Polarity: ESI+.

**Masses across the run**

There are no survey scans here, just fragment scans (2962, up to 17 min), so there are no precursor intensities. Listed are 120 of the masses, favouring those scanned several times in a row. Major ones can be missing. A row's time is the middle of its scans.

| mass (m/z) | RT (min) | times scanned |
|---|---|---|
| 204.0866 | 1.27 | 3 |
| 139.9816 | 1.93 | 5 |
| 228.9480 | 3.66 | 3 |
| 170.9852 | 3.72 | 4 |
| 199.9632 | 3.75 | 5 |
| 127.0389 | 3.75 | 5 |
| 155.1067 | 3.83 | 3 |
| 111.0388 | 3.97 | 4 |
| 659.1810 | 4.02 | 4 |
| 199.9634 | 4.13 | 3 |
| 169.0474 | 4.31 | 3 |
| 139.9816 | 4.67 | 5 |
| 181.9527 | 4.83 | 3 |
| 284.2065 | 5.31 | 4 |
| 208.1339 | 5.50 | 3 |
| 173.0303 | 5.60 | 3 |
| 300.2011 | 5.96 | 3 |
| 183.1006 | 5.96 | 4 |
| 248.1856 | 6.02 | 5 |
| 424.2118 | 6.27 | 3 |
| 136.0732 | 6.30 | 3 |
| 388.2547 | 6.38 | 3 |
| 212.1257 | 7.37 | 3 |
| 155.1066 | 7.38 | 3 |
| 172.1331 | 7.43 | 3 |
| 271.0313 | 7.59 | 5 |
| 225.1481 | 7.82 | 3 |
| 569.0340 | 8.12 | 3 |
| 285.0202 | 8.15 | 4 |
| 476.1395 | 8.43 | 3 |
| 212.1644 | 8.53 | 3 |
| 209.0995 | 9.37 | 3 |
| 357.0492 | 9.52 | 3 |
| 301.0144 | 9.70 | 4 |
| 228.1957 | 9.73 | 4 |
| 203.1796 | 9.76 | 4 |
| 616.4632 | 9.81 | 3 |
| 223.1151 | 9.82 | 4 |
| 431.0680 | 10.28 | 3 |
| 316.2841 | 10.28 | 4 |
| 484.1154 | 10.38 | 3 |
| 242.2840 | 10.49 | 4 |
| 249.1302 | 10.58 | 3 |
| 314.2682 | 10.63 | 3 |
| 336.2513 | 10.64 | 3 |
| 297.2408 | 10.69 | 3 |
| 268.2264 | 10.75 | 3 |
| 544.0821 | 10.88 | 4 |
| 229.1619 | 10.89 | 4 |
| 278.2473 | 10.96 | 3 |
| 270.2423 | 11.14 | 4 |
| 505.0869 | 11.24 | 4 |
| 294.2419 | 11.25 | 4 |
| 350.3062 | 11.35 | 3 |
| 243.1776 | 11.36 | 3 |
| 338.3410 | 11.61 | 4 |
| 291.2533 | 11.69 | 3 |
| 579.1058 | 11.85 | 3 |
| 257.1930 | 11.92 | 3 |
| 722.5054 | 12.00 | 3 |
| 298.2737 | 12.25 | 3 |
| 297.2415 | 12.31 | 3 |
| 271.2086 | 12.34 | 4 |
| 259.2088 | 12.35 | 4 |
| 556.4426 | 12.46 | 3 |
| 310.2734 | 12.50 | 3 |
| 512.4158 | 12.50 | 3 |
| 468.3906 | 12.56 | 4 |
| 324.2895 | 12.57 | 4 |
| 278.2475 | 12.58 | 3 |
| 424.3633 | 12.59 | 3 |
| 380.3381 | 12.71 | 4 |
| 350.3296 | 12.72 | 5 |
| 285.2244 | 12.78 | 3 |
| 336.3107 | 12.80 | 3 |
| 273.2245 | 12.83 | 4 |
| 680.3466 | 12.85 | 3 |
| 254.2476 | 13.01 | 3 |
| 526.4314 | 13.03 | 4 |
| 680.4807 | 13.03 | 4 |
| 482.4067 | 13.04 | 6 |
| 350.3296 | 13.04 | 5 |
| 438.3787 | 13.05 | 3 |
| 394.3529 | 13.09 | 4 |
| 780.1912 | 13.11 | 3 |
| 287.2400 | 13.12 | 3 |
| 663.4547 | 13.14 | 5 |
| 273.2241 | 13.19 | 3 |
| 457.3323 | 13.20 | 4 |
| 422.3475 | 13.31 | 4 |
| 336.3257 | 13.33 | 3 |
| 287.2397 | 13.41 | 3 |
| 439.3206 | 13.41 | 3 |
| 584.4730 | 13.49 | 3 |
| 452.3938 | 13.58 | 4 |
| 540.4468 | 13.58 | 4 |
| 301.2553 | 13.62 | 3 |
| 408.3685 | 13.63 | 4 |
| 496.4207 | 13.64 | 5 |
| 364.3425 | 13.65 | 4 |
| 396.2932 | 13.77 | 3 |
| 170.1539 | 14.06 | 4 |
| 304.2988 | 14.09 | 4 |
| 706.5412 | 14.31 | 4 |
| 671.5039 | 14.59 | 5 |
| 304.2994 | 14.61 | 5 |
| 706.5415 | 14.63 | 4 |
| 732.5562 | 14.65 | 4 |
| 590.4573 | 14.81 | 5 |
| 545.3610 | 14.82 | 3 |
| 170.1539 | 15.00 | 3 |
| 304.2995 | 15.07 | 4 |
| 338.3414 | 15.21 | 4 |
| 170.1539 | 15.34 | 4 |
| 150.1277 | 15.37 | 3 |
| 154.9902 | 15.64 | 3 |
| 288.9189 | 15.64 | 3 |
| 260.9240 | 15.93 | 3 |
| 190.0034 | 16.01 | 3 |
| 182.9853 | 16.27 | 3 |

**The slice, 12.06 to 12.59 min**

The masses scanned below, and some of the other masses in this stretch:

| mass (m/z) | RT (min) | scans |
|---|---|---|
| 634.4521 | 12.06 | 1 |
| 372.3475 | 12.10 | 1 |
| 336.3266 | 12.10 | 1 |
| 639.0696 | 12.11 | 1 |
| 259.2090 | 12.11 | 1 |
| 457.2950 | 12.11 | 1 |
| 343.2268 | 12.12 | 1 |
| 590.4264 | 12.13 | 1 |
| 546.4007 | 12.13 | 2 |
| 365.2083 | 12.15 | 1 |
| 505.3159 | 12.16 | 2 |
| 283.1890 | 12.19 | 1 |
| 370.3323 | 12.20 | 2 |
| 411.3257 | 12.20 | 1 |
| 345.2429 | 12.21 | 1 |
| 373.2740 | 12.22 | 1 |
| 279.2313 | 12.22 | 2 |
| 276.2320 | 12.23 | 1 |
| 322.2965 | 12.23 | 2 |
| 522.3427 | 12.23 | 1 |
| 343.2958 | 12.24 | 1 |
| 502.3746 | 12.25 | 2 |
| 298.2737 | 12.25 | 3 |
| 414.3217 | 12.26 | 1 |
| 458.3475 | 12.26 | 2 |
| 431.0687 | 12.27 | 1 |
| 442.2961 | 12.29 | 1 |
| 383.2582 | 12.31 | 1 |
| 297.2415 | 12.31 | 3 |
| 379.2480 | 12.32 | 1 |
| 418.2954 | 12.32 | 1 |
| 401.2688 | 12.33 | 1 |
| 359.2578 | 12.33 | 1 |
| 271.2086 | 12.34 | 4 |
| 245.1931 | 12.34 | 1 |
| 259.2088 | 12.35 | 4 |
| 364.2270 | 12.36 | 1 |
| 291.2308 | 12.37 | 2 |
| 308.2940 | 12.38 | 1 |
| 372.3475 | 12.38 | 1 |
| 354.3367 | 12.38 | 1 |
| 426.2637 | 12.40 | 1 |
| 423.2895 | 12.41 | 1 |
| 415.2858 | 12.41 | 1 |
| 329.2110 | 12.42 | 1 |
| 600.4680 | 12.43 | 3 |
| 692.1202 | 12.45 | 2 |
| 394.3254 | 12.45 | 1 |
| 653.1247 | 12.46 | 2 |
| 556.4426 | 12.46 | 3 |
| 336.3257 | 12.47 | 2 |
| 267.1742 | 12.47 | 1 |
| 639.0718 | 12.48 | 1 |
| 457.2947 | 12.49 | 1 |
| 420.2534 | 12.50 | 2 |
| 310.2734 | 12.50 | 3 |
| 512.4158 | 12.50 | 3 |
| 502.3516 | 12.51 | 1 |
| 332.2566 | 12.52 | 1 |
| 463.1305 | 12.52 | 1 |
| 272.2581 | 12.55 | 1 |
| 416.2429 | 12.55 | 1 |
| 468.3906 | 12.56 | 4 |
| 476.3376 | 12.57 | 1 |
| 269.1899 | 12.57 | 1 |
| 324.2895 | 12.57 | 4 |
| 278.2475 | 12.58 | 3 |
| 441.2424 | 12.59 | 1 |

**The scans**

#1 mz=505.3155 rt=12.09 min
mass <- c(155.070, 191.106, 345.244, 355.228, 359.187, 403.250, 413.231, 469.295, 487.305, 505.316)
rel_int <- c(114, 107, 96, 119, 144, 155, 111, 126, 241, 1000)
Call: Tentative composition C29H45O7+. Estimated probability 0.78.
Fragment ions: 155.070: C8H11O3+; 191.106: C12H15O2+; 345.244: C22H33O3+ (C7H12O4 lost); 355.228: C23H31O3+ (C6H14O4 lost); 359.187: C21H27O5+ (C8H18O2 lost); 403.250: C24H35O5+ (C5H10O2 lost); 469.295: C29H41O5+ (2 H2O lost); 487.305: C29H43O6+ (H2O lost); 505.316: C29H45O7+ precursor

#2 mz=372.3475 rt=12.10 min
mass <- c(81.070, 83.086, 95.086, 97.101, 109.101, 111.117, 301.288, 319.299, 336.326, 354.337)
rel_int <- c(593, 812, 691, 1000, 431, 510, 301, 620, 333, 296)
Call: The ion is C22H46NO3+. Estimated probability 1.00.
Fragment ions: 81.070: C6H9+; 83.086: C6H11+; 95.086: C7H11+; 97.101: C7H13+; 109.101: C8H13+; 111.117: C8H15+; 301.288: C22H37+; 319.299: C22H39O+ (2 H2O + NH3 lost); 336.326: C22H42NO+ (2 H2O lost); 354.337: C22H44NO2+ (H2O lost)

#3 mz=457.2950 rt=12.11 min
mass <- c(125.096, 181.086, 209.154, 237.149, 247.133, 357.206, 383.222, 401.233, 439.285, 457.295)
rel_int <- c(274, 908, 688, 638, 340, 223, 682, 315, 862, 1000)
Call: The ion is C28H41O5+. Estimated probability 0.99.
Fragment ions: 125.096: C8H13O+; 181.086: C10H13O3+; 209.154: C13H21O2+; 237.149: C14H21O3+; 247.133: C15H19O3+; 357.206: C22H29O4+ (C6H12O lost); 383.222: C24H31O4+ (C4H10O lost); 401.233: C24H33O5+ (C4H8 lost); 439.285: C28H39O4+ (H2O lost); 457.295: C28H41O5+ precursor

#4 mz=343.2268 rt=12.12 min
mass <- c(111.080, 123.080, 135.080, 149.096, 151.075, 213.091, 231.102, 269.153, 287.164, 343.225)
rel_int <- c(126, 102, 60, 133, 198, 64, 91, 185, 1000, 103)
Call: Likely formula C22H30O3 ([M+H]+, ion C22H31O3+). Estimated probability 0.82.
Fragment ions: 111.080: C7H11O+; 123.080: C8H11O+; 135.080: C9H11O+; 149.096: C10H13O+ (C12H18O2 lost); 151.075: C9H11O2+ (C13H20O lost); 213.091: C14H13O2+ (C8H18O lost); 231.102: C14H15O3+ (C8H16 lost); 269.153: C18H21O2+ (C4H10O lost); 287.164: C18H23O3+ (C4H8 lost); 343.225: C22H31O3+ precursor

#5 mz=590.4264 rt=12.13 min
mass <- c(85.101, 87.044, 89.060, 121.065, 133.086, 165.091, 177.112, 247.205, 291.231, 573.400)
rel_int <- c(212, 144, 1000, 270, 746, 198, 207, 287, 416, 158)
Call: [M+NH4]+ of C31H56O9; a weak lead is CCCCCCCCCc1ccc(OCCOCCOCCOCCOCCOCCOCCOCCO)cc1 or something close to it. Estimated probability 0.52. Class: Phenol ethers.
Fragment ions: 85.101: C6H13+; 87.044: C4H7O2+; 121.065: C8H9O+; 165.091: C10H13O2+; 247.205: C17H27O+; 291.231: C19H31O2+; 573.400: C31H57O9+ (NH3 lost)
Candidates for C31H56O9 [M+NH4]+, with the chance of each: CCCCCCCCCc1ccc(OCCOCCOCCOCCOCCOCCOCCOCCO)cc1 30%; CCCCCCC(C)(C)c1ccc(OCCOCCOCCOCCOCCOCCOCCOCCO)cc1 20%; not listed 50%

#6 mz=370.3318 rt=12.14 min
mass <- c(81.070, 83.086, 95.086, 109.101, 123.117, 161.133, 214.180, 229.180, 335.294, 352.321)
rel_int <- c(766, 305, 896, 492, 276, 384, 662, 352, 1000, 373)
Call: The ion is C22H44NO3+. Estimated probability 0.99.
Fragment ions: 81.070: C6H9+; 83.086: C6H11+; 95.086: C7H11+; 109.101: C8H13+; 123.117: C9H15+; 161.133: C12H17+; 214.180: C12H24NO2+ (C10H20O lost); 229.180: C13H25O3+ (C9H19N lost); 335.294: C22H39O2+ (H2O + NH3 lost); 352.321: C22H42NO2+ (H2O lost)

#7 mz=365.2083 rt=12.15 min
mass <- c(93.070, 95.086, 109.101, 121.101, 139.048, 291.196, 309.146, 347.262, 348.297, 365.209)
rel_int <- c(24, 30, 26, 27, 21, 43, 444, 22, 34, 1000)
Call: Appears at about the same time as scan 4, and together they fit one molecule, C22H30O3, as [M+H]+ there and [M+Na]+ here. Without that clue: Formula candidates: C22H30NaO3+, score 0.08. Precursor loses C4H8 to 309.146. Small ions: 121.101 C9H13+, 109.101 C8H13+, 95.086 C7H11+, 93.070 C7H9+.

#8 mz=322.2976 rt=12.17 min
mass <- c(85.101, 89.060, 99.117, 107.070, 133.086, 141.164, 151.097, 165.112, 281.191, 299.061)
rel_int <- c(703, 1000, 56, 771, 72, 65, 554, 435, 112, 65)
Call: [M+NH4]+ of C17H36O4; a weak lead is 2-[2-(2-undecoxyethoxy)ethoxy]ethanol, CCCCCCCCCCCOCCOCCOCCO or something close to it. Estimated probability 0.64.
Fragment ions: 85.101: C6H13+; 99.117: C7H15+; 107.070: C4H11O3+; 141.164: C10H21+; 151.097: C6H15O4+ (C11H25N lost); 165.112: C7H17O4+ (C10H23N lost)

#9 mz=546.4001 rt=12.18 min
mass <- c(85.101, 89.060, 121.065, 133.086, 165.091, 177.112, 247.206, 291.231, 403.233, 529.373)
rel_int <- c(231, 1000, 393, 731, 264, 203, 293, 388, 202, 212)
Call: [M+NH4]+ of C29H52O8; a weak lead is CCCCCCCCCc1ccc(OCCOCCOCCOCCOCCOCCOCCO)cc1 or something close to it. Estimated probability 0.52.
Fragment ions: 85.101: C6H13+; 121.065: C8H9O+; 165.091: C10H13O2+; 247.206: C17H27O+; 291.231: C19H31O2+; 403.233: C20H35O8+ (C9H21N lost); 529.373: C29H53O8+ (NH3 lost)
Candidates for C29H52O8 [M+NH4]+, with the chance of each: CCCCCCCCCc1ccc(OCCOCCOCCOCCOCCOCCOCCO)cc1 22%; CCCCCCC(C)(C)c1ccc(OCCOCCOCCOCCOCCOCCOCCO)cc1 18%; not listed 60%

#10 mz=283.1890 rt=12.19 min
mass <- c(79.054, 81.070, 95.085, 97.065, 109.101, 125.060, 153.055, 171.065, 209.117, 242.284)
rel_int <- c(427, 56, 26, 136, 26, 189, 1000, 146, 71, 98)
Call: Formula candidates: C16H27O4+, score 0.35. Small ions: 81.070 C6H9+, 79.054 C6H7+.

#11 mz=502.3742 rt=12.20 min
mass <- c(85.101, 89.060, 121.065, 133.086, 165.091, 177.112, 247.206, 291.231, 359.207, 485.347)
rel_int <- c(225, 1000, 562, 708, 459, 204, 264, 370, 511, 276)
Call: Likely formula C27H48O7 ([M+NH4]+, ion C27H52NO7+). Estimated probability 1.00. Class: Benzene and substituted derivatives.
Fragment ions: 85.101: C6H13+; 121.065: C8H9O+; 165.091: C10H13O2+; 247.206: C17H27O+; 359.207: C18H31O7+ (C9H21N lost); 485.347: C27H49O7+ (NH3 lost)
Candidates for C27H48O7 [M+NH4]+, with the chance of each: CCCCCCC(C)(C)c1ccc(OCCOCCOCCOCCOCCOCCO)cc1 21%; CCCCCCCCCc1ccc(OCCOCCOCCOCCOCCOCCO)cc1 14%; not listed 65%

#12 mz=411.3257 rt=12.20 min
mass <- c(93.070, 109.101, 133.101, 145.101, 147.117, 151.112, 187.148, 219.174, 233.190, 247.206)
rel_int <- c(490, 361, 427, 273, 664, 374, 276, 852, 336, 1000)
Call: Likely formula C28H42O2 ([M+H]+, ion C28H43O2+). Estimated probability 0.94.
Fragment ions: 93.070: C7H9+; 109.101: C8H13+; 133.101: C10H13+; 145.101: C11H13+; 147.117: C11H15+; 151.112: C10H15O+; 187.148: C14H19+; 219.174: C15H23O+ (C13H20O lost); 233.190: C16H25O+ (C12H18O lost); 247.206: C17H27O+ (C11H16O lost)

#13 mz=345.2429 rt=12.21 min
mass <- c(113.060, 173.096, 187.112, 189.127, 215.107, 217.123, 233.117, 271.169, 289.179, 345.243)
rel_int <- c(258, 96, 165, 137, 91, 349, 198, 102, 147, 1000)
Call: The ion is C22H33O3+. Estimated probability 1.00.
Fragment ions: 113.060: C6H9O2+; 173.096: C12H13O+ (C10H20O2 lost); 187.112: C13H15O+ (C9H18O2 lost); 189.127: C13H17O+ (C9H16O2 lost); 215.107: C14H15O2+ (C8H18O lost); 217.123: C14H17O2+ (C8H16O lost); 233.117: C14H17O3+ (C8H16 lost); 271.169: C18H23O2+ (C4H10O lost); 289.179: C18H25O3+ (C4H8 lost); 345.243: C22H33O3+ precursor

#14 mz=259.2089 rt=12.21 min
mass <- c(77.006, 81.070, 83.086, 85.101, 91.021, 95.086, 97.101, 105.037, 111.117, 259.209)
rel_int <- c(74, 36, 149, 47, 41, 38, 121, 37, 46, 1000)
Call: Likely formula C15H30OS ([M+H]+, ion C15H31OS+). Estimated probability 0.92.
Fragment ions: 77.006: C2H5OS+ (C13H26 lost); 81.070: C6H9+; 83.086: C6H11+ (C9H20OS lost); 85.101: C6H13+ (C9H18OS lost); 91.021: C3H7OS+ (C12H24 lost); 95.086: C7H11+; 97.101: C7H13+ (C8H18OS lost); 105.037: C4H9OS+ (C11H22 lost); 111.117: C8H15+ (C7H16OS lost); 259.209: C15H31OS+ precursor

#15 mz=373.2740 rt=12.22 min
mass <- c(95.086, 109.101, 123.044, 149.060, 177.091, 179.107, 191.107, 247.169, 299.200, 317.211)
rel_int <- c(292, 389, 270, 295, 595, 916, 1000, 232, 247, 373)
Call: The ion is C24H37O3+. Estimated probability 0.97.
Fragment ions: 95.086: C7H11+; 109.101: C8H13+; 123.044: C7H7O2+; 149.060: C9H9O2+; 177.091: C11H13O2+ (C13H24O lost); 179.107: C11H15O2+ (C13H22O lost); 191.107: C12H15O2+ (C12H22O lost); 247.169: C16H23O2+ (C8H14O lost); 299.200: C20H27O2+ (C4H10O lost); 317.211: C20H29O3+ (C4H8 lost)

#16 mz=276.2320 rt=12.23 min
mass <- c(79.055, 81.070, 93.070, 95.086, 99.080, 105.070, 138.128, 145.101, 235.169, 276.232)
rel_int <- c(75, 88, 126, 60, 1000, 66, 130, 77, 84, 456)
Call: The ion is C18H30NO+. Estimated probability 0.99.
Fragment ions: 79.055: C6H7+ (C12H23NO lost); 81.070: C6H9+ (C12H21NO lost); 93.070: C7H9+ (C11H21NO lost); 95.086: C7H11+ (C11H19NO lost); 99.080: C6H11O+ (C12H19N lost); 105.070: C8H9+ (C10H21NO lost); 138.128: C9H16N+ (C9H14O lost); 145.101: C11H13+ (C7H17NO lost); 276.232: C18H30NO+ precursor

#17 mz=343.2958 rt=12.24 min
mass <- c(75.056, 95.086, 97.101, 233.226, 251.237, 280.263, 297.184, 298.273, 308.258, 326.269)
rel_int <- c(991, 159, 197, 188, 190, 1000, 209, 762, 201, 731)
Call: The ion is C19H39N2O3+. Estimated probability 0.99.
Fragment ions: 75.056: C2H7N2O+; 95.086: C7H11+; 97.101: C7H13+; 233.226: C17H29+; 251.237: C17H31O+ (C2H8N2O2 lost); 280.263: C18H34NO+ (CH5NO2 lost); 298.273: C18H36NO2+ (CH3NO lost); 308.258: C19H34NO2+ (H2O + NH3 lost); 326.269: C19H36NO3+ (NH3 lost)

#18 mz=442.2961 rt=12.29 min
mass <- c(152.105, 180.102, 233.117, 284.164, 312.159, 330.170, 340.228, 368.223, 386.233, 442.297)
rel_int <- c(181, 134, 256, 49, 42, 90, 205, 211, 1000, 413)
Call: Tentative composition C27H40NO4+. Estimated probability 0.53.
Fragment ions: 180.102: C10H14NO2+; 233.117: C14H17O3+; 284.164: C18H22NO2+ (C9H18O2 lost); 312.159: C19H22NO3+ (C8H18O lost); 330.170: C19H24NO4+ (C8H16 lost); 340.228: C22H30NO2+ (C5H10O2 lost); 368.223: C23H30NO3+ (C4H10O lost); 386.233: C23H32NO4+ (C4H8 lost); 442.297: C27H40NO4+ precursor

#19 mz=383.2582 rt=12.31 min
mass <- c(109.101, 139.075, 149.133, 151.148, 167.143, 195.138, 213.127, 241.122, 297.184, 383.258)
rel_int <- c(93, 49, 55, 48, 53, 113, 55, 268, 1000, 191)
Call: The ion is C25H35O3+. Estimated probability 0.99.
Fragment ions: 109.101: C8H13+; 139.075: C8H11O2+; 149.133: C11H17+; 151.148: C11H19+; 167.143: C11H19O+; 195.138: C12H19O2+ (C13H16O lost); 213.127: C15H17O+ (C10H18O2 lost); 241.122: C16H17O2+ (C9H18O lost); 297.184: C20H25O2+ (C5H10O lost); 383.258: C25H35O3+ precursor

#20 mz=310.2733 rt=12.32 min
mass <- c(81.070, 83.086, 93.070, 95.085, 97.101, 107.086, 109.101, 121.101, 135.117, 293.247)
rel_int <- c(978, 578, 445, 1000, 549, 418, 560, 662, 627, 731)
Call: The ion is C19H36NO2+. Estimated probability 0.93.
Fragment ions: 81.070: C6H9+; 83.086: C6H11+; 93.070: C7H9+; 95.085: C7H11+; 97.101: C7H13+; 107.086: C8H11+; 109.101: C8H13+; 121.101: C9H13+ (C10H23NO2 lost); 135.117: C10H15+ (C9H21NO2 lost); 293.247: C19H33O2+ (NH3 lost)

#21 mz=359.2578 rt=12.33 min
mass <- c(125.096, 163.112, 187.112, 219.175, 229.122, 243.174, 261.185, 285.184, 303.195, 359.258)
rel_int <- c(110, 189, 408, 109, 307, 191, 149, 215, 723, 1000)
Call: The ion is C23H35O3+. Estimated probability 1.00.
Fragment ions: 125.096: C8H13O+; 163.112: C11H15O+ (C12H20O2 lost); 187.112: C13H15O+ (C10H20O2 lost); 219.175: C15H23O+ (C8H12O2 lost); 229.122: C15H17O2+ (C8H18O lost); 243.174: C17H23O+ (C6H12O2 lost); 261.185: C17H25O2+ (C6H10O lost); 285.184: C19H25O2+ (C4H10O lost); 303.195: C19H27O3+ (C4H8 lost); 359.258: C23H35O3+ precursor

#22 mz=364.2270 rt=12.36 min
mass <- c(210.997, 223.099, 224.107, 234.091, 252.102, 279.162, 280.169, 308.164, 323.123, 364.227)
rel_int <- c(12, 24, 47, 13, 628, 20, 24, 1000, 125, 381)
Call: Likely formula C24H29NO2 ([M+H]+, ion C24H30NO2+). Estimated probability 0.86.
Fragment ions: 224.107: C15H14NO+ (C9H16O lost); 252.102: C16H14NO2+ (C8H16 lost); 308.164: C20H22NO2+ (C4H8 lost); 364.227: C24H30NO2+ precursor
Candidates for C24H29NO2 [M+H]+, with the chance of each: COc1c(C(C)(C)C)cc(-c2cc3ccccn3c2C=O)cc1C(C)(C)C 7%; CCC(C)c1cc(-c2cc3ccccn3c2C=O)cc(C(C)CC)c1OC 6%; not listed 87%

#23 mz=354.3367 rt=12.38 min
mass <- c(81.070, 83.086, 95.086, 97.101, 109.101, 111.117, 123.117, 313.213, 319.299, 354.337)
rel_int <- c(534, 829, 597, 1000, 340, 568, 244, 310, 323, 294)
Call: The ion is C22H44NO2+. Estimated probability 0.96.
Fragment ions: 81.070: C6H9+; 83.086: C6H11+; 95.086: C7H11+; 97.101: C7H13+; 109.101: C8H13+; 111.117: C8H15+; 123.117: C9H15+; 319.299: C22H39O+ (H2O + NH3 lost); 354.337: C22H44NO2+ precursor

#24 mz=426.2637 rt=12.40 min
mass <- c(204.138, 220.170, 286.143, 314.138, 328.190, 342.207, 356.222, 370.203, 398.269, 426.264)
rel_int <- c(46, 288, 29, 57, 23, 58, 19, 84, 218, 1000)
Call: Likely formula C26H35NO4 ([M+H]+, ion C26H36NO4+). Estimated probability 0.92.
Fragment ions: 204.138: C13H18NO+; 220.170: C14H22NO+; 286.143: C17H20NO3+ (C9H16O lost); 314.138: C18H20NO4+ (C8H16 lost); 328.190: C20H26NO3+ (C6H10O lost); 342.207: C21H28NO3+ (C5H8O lost); 356.222: C22H30NO3+ (C4H6O lost); 370.203: C22H28NO4+ (C4H8 lost); 398.269: C25H36NO3+ (CO lost); 426.264: C26H36NO4+ precursor

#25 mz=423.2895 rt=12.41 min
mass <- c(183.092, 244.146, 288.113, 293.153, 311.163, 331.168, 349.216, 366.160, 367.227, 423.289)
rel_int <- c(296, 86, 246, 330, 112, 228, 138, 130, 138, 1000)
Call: Precursor loses C4H8 to 367.227.

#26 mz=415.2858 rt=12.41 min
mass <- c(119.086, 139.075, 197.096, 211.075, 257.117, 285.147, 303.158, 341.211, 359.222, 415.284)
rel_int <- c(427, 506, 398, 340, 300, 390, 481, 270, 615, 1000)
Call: Formula candidates: C26H39O4+, score 0.21. Precursor loses C4H8 to 359.222. Small ions: 119.086 C9H11+.

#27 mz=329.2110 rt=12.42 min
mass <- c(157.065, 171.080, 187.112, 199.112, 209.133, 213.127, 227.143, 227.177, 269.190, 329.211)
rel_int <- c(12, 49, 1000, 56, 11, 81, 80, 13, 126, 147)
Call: [M+H]+ of C21H28O3; a weak lead is methyl 7-oxodehydroabietate, COC(=O)C1(C)CCCC2(C)c3ccc(C(C)C)cc3C(=O)CC12 or something close to it. Estimated probability 0.52. Class: Prenol lipids.
Fragment ions: 171.080: C12H11O+ (C9H18O2 lost); 187.112: C13H15O+ (C8H14O2 lost); 199.112: C14H15O+ (C7H14O2 lost); 213.127: C15H17O+ (C6H12O2 lost); 227.143: C16H19O+ (C5H10O2 lost); 269.190: C19H25O+ (C2H4O2 lost); 329.211: C21H29O3+ precursor
Candidates for C21H28O3 [M+H]+, with the chance of each: methyl 7-oxodehydroabietate, COC(=O)C1(C)CCCC2(C)c3ccc(C(C)C)cc3C(=O)CC12 26%; COC(=O)C1(C)CCCC2(C)c3cc(O)c(C(C)C)cc3C=CC12 14%; C=C(C)c1cc(O)cc2c1CCC1C(C)(C(=O)OC)CCCC21C 6%; not listed 54%

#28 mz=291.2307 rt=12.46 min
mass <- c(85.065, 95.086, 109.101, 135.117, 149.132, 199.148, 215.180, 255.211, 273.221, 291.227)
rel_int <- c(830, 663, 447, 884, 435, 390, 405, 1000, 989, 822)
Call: C19H30O2, [M+H]+: Androsterone or an isomer (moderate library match). CC12CCC3C(CCC4CC(O)CCC43C)C1CCC2=O Ambiguous: Dihydrotestosterone (CC12CCC3C(CCC4CC(=O)CCC43C)C1CCC2O) fits too. (Lipids and lipid-like molecules > Steroids and steroid derivatives).
Fragment ions: 95.086: C7H11+ (C12H20O2 lost); 109.101: C8H13+ (C11H18O2 lost); 135.117: C10H15+ (C9H16O2 lost); 149.132: C11H17+ (C8H14O2 lost); 215.180: C16H23+ (C3H8O2 lost); 255.211: C19H27+ (2 H2O lost); 273.221: C19H29O+ (H2O lost)

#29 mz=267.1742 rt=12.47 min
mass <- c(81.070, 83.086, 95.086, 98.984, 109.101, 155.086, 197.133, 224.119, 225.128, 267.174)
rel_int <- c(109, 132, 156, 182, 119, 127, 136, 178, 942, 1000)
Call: The ion is C19H23O+. Estimated probability 1.00.
Fragment ions: 81.070: C6H9+ (C13H14O lost); 83.086: C6H11+ (C13H12O lost); 95.086: C7H11+ (C12H12O lost); 109.101: C8H13+ (C11H10O lost); 155.086: C12H11+ (C7H12O lost); 197.133: C15H17+ (C4H6O lost); 224.119: C16H16O+•; 225.128: C16H17O+ (C3H6 lost); 267.174: C19H23O+ precursor

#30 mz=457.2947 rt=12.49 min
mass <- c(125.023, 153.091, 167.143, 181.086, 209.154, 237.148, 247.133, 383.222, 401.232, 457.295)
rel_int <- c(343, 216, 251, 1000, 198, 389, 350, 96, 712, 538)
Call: The ion is C28H41O5+. Estimated probability 0.97.
Fragment ions: 125.023: C6H5O3+; 153.091: C9H13O2+; 167.143: C11H19O+; 181.086: C10H13O3+; 209.154: C13H21O2+; 237.148: C14H21O3+; 247.133: C15H19O3+; 383.222: C24H31O4+ (C4H10O lost); 401.232: C24H33O5+ (C4H8 lost); 457.295: C28H41O5+ precursor

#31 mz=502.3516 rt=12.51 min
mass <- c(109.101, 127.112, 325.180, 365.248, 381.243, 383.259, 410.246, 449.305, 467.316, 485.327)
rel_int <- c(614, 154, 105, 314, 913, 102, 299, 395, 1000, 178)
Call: Tentative composition C30H48NO5+. Estimated probability 0.82.
Fragment ions: 109.101: C8H13+; 127.112: C8H15O+; 383.259: C25H35O3+ (C5H13NO2 lost); 449.305: C30H41O3+ (2 H2O + NH3 lost); 467.316: C30H43O4+ (H2O + NH3 lost); 485.327: C30H45O5+ (NH3 lost)

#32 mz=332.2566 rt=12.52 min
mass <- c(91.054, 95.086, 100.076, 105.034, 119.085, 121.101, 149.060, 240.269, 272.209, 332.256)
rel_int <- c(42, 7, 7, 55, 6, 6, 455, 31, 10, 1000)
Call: The ion is C19H35NNaO2+. This ion alone may not settle the call.

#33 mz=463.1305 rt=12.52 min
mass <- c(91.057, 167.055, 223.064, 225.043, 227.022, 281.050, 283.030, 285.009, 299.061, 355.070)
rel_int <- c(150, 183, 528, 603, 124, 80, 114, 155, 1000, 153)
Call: Reads as siloxane background ion. Estimated probability 0.92.

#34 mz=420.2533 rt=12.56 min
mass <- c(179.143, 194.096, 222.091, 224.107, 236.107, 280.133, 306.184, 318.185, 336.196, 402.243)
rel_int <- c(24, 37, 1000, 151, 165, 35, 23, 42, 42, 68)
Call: The ion is C27H34NO3+. Estimated probability 0.99.
Fragment ions: 222.091: C15H12NO+ (C12H22O2 lost); 224.107: C15H14NO+ (C12H20O2 lost); 236.107: C16H14NO+ (C11H20O2 lost); 318.185: C22H24NO+ (C5H10O2 lost); 336.196: C22H26NO2+ (C5H8O lost); 402.243: C27H32NO2+ (H2O lost)

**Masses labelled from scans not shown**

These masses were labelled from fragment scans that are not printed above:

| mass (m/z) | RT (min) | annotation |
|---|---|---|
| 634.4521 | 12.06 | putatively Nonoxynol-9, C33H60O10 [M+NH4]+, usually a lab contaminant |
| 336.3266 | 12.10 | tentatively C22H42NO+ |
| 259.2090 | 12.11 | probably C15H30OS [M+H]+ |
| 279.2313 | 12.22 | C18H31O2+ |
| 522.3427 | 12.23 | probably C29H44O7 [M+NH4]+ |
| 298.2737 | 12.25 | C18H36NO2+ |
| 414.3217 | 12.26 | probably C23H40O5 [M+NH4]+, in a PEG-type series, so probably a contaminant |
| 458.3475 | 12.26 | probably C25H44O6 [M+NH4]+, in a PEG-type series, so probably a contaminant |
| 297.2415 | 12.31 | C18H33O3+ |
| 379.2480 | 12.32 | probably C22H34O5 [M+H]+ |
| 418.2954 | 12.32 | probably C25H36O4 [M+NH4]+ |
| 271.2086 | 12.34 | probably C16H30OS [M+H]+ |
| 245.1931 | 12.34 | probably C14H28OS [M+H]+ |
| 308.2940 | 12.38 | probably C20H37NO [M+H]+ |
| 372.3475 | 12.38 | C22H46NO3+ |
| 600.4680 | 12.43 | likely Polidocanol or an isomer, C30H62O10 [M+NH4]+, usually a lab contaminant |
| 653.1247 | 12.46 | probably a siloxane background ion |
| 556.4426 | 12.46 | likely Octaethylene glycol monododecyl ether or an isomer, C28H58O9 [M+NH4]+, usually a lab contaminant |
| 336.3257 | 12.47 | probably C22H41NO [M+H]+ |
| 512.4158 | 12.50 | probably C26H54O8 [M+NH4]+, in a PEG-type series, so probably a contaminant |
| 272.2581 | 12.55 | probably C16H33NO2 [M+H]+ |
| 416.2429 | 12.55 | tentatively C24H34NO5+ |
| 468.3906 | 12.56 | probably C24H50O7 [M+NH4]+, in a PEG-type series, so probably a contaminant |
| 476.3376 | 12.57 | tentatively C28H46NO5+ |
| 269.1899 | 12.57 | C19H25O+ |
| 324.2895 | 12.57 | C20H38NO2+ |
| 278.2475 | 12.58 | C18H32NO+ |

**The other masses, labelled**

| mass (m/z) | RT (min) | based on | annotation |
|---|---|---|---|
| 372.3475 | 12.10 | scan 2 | C22H46NO3+ |
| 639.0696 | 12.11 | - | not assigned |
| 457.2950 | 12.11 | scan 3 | C28H41O5+ |
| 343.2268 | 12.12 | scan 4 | probably C22H30O3 [M+H]+ |
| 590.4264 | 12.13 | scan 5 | tentatively CCCCCCCCCc1ccc(OCCOCCOCCOCCOCCOCCOCCOCCO)cc1 or an isomer, C31H56O9 [M+NH4]+, usually a lab contaminant |
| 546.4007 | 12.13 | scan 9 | tentatively CCCCCCCCCc1ccc(OCCOCCOCCOCCOCCOCCOCCO)cc1 or an isomer, C29H52O8 [M+NH4]+, usually a lab contaminant |
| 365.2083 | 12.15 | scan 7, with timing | probably [M+Na]+ of the molecule that gives 343.2268 (C22H30O3) |
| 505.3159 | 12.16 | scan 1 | tentatively C29H45O7+ |
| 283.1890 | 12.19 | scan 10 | not assigned |
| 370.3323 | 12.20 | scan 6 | C22H44NO3+ |
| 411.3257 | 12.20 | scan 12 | probably C28H42O2 [M+H]+ |
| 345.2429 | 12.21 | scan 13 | C22H33O3+ |
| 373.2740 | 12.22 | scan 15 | C24H37O3+ |
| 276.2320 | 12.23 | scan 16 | C18H30NO+ |
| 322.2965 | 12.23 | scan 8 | tentatively 2-[2-(2-undecoxyethoxy)ethoxy]ethanol or an isomer, C17H36O4 [M+NH4]+, usually a lab contaminant |
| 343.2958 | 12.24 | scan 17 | C19H39N2O3+ |
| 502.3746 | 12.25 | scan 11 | probably C27H48O7 [M+NH4]+, in a PEG-type series, so probably a contaminant |
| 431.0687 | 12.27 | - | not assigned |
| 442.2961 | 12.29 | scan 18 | tentatively C27H40NO4+ |
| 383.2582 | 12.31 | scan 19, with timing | probably [M+H-H2O]+ of the molecule that gives 418.2954 (C25H36O4) |
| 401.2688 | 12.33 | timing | probably [M+H]+ of the molecule that gives 418.2954 (C25H36O4) |
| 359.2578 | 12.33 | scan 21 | C23H35O3+ |
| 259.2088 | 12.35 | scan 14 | probably C15H30OS [M+H]+ |
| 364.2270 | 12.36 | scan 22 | probably C24H29NO2 [M+H]+ |
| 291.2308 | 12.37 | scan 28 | tentatively Androsterone or an isomer, C19H30O2 [M+H]+ |
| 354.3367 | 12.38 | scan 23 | C22H44NO2+ |
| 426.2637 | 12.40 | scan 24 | probably C26H35NO4 [M+H]+ |
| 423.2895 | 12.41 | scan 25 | not assigned |
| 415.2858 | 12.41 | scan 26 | not assigned |
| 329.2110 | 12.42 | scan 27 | tentatively methyl 7-oxodehydroabietate or an isomer, C21H28O3 [M+H]+ |
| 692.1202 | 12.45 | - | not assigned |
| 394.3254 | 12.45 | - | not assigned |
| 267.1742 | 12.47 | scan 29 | C19H23O+ |
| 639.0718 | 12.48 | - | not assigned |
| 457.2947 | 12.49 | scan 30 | C28H41O5+ |
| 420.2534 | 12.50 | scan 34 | C27H34NO3+ |
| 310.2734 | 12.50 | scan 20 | C19H36NO2+ |
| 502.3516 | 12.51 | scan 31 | tentatively C30H48NO5+ |
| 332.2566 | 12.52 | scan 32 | probably C19H35NNaO2+ |
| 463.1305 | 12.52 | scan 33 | probably a siloxane background ion |
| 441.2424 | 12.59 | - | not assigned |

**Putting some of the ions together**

- At 12.12 min, 2 masses probably come from one molecule, C22H30O3: 343.2268 [M+H]+ and 365.2083 [M+Na]+.
- At 12.32 min, 3 masses probably come from one molecule, C25H36O4: 418.2954 [M+NH4]+, 401.2688 [M+H]+ and 383.2582 [M+H-H2O]+.